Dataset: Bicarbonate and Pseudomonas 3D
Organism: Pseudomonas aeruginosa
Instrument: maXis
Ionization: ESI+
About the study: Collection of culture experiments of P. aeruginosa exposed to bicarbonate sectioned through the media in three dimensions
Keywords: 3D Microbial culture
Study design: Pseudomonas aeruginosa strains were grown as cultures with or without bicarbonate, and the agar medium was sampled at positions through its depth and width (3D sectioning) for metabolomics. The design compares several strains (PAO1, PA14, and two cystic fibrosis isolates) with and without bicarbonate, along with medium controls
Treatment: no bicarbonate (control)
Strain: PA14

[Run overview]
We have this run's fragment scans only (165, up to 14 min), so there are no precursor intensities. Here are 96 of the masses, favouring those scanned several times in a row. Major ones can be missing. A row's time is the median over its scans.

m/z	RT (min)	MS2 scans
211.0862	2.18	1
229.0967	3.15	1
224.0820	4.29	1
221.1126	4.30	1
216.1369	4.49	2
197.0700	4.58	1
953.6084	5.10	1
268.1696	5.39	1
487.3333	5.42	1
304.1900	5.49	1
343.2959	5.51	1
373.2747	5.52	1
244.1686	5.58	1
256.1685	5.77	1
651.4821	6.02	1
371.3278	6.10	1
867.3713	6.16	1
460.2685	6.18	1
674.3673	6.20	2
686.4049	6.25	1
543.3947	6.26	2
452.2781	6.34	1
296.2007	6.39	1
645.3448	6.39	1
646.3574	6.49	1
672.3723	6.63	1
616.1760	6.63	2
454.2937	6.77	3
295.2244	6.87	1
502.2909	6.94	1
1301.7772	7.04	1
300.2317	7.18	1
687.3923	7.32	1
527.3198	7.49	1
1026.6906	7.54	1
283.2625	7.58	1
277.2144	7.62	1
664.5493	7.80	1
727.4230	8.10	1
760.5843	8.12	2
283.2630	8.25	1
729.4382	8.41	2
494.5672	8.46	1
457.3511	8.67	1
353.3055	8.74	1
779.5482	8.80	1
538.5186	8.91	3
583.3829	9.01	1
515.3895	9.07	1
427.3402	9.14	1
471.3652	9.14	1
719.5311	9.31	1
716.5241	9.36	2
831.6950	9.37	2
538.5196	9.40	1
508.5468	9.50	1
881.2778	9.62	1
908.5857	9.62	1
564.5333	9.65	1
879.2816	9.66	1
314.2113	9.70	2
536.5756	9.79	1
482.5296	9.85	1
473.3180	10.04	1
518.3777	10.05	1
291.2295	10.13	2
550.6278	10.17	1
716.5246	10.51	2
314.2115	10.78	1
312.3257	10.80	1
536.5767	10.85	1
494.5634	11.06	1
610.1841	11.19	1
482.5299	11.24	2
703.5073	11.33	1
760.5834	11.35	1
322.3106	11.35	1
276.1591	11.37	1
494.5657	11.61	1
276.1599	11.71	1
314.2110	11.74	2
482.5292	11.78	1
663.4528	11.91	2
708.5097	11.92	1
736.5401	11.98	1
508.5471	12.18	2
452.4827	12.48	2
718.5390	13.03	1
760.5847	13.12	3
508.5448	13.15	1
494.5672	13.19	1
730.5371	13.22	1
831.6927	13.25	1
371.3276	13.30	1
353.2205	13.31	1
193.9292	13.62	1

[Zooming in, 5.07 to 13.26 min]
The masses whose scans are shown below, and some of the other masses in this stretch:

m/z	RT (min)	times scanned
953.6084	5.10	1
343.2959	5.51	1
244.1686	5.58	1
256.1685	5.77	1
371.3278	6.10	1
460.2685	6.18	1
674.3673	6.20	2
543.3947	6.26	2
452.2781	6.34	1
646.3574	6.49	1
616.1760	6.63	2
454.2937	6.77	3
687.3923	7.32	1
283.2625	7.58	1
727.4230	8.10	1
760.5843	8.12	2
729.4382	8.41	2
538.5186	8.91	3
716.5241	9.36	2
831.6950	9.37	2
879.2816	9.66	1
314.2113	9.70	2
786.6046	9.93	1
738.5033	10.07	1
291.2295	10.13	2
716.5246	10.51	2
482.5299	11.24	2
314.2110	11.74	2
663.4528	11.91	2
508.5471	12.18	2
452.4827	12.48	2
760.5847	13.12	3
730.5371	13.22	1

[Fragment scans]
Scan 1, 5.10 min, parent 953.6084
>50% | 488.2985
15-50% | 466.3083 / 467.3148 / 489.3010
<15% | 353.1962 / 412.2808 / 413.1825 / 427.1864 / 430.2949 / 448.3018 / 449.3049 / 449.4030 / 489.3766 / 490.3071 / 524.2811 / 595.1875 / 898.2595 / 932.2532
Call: Ion formula C52H86N2NaO12+; adduct and structure open. (p = 1.00). Likely class: Steroids and steroid derivatives.
Annotated peaks:
- 489.3766: C27H53O7+

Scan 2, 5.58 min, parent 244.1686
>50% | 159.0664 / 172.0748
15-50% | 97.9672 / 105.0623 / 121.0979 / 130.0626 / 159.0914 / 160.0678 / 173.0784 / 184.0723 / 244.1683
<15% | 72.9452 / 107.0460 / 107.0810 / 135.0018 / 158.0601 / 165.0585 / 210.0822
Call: C16H22NO+; most likely C16H21NO as [M+H]+. No structure assigned. Some main peaks are unassigned, so the spectrum may be mixed.

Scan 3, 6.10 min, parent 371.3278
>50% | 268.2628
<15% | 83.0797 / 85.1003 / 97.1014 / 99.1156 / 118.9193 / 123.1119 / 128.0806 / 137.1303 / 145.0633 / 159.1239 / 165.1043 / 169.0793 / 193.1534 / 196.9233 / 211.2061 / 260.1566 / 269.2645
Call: Ion formula C21H43N2O3+; adduct and structure open. (p = 0.97).
Annotated peaks:
- 268.2628: C17H34NO+
- 211.2061: C14H27O+
- 145.0633: C10H9O+

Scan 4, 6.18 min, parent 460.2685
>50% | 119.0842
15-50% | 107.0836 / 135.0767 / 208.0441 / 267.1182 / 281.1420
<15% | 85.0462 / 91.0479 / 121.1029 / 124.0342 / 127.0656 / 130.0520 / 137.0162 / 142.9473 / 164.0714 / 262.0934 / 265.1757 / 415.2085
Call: [M+Na]+ of C25H35N5O2; best candidate, uncertain: N=C(N)c1ccc(OCCCC2CCN(CCCOc3ccc(C(=N)N)cc3)CC2)cc1. (p = 0.63).
Annotated peaks:
- 415.2085: C23H28N4NaO2+ (loss of C2H7N)
- 281.1420: C18H19NO2+•
- 262.0934: C14H13N3NaO+
- 164.0714: C9H10NO2+
- 130.0520: C8H6N2+•
- 119.0842: C9H11+
Candidates for C25H35N5O2 [M+Na]+, with the chance of each:
- 63% N=C(N)c1ccc(OCCCC2CCN(CCCOc3ccc(C(=N)N)cc3)CC2)cc1
- 37% something else

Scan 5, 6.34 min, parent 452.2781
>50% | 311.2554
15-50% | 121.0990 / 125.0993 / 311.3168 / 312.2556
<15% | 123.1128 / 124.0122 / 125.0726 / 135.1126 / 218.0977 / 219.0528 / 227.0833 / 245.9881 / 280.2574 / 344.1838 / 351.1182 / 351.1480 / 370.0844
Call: LPE 16:1, C21H42NO7P, [M+H]+; lysophosphatidylethanolamine by its class-specific fragments. The chain is known only by its carbons and double bonds.
Annotated peaks:
- 344.1838: C13H31NO7P+
- 311.2554: C19H35O3+
- 227.0833: C11H16O3P+

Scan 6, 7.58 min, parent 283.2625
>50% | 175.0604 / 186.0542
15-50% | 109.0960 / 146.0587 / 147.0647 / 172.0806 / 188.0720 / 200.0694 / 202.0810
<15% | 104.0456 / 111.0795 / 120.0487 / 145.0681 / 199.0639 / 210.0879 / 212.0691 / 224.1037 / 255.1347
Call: Tentative composition C18H35O2+. Some main peaks are unassigned, so the spectrum may be mixed.

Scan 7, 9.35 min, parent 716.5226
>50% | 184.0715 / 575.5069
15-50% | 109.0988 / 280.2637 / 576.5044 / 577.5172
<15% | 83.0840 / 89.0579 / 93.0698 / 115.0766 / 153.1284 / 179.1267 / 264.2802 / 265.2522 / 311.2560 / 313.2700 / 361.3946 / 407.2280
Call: Ion formula C39H75NO8P+; adduct and structure open. (p = 0.99). Likely class: Glycerophospholipids.
Annotated peaks:
- 577.5172: C37H69O4+
- 575.5069: C37H67O4+
- 311.2560: C19H35O3+
- 280.2637: C18H34NO+
- 265.2522: C18H33O+
- 179.1267: C8H19O4+
- 153.1284: C10H17O+
- 93.0698: C7H9+

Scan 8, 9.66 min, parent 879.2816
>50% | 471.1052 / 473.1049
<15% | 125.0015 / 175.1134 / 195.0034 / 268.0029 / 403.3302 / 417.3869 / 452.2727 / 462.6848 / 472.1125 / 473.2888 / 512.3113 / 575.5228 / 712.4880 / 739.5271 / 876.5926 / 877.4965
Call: Tentative composition C46H48NaO16+. (p = 0.54)

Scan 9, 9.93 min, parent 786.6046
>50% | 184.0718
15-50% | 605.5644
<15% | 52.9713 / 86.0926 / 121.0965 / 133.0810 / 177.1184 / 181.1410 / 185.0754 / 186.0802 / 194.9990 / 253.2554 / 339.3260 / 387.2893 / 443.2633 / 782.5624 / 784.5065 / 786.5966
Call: Ion formula C44H85NO8P+; adduct and structure open. (p = 1.00).
Annotated peaks:
- 786.5966: precursor
- 387.2893: C25H39O3+
- 339.3260: C22H43O2+
- 184.0718: C5H15NO4P+

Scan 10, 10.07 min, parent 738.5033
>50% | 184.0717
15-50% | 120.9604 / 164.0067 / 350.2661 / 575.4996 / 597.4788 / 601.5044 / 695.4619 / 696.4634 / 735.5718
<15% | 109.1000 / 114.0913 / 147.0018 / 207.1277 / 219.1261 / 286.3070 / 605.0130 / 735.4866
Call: Ion formula C39H74NNaO8P+; adduct and structure open. This ion alone may not settle the call. (p = 0.95).
Annotated peaks:
- 695.4619: C37H69NaO8P+ (loss of C2H5N)
- 164.0067: C6H5NaO4+•
- 114.0913: C6H12NO+
- 109.1000: C8H13+

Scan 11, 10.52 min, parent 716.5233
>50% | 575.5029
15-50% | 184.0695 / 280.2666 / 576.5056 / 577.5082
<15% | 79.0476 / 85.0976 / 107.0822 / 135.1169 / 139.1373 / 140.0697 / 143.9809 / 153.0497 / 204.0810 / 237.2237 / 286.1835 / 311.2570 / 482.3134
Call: Ion formula C39H75NO8P+; adduct and structure open. (p = 1.00).
Annotated peaks:
- 575.5029: C37H67O4+
- 311.2570: C19H35O3+
- 204.0810: C15H10N+
- 140.0697: C7H10NO2+
- 135.1169: C10H15+

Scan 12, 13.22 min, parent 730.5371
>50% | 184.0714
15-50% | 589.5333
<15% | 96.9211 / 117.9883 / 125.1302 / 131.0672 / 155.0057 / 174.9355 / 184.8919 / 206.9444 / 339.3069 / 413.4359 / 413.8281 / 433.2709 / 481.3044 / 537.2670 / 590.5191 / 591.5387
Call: Level 3: PC 32:2 | C40H76NO8P | [M+H]+.
Annotated peaks:
- 589.5333: C35H74O4P+
- 433.2709: C22H42O6P+
- 413.4359: C27H57O2+

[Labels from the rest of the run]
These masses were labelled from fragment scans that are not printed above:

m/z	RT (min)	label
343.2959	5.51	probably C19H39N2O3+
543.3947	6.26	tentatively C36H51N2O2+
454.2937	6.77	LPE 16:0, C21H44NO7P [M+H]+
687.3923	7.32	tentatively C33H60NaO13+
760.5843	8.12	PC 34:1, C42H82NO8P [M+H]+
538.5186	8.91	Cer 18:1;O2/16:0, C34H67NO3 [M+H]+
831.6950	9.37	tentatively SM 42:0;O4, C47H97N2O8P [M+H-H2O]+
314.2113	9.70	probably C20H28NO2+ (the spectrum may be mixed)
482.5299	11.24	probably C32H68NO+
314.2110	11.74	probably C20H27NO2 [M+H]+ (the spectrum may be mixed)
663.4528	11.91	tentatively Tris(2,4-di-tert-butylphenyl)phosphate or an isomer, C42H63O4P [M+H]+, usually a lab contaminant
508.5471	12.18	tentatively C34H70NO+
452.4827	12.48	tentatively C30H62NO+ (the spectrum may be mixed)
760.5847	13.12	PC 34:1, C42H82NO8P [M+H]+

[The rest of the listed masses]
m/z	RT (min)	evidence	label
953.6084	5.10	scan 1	C52H86N2NaO12+
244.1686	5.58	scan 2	probably C16H21NO [M+H]+ (the spectrum may be mixed)
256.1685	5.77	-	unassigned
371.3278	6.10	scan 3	C21H43N2O3+
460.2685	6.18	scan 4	tentatively N=C(N)c1ccc(OCCCC2CCN(CCCOc3ccc(C(=N)N)cc3)CC2)cc1, C25H35N5O2 [M+Na]+
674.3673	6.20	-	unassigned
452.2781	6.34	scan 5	LPE 16:1, C21H42NO7P [M+H]+
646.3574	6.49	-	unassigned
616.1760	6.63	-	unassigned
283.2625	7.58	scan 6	tentatively C18H35O2+ (the spectrum may be mixed)
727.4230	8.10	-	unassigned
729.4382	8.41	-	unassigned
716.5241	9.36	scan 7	C39H75NO8P+
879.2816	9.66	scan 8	tentatively C46H48NaO16+
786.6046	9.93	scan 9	C44H85NO8P+
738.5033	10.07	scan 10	probably C39H74NNaO8P+
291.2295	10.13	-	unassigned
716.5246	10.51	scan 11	C39H75NO8P+
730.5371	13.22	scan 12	PC 32:2, C40H76NO8P [M+H]+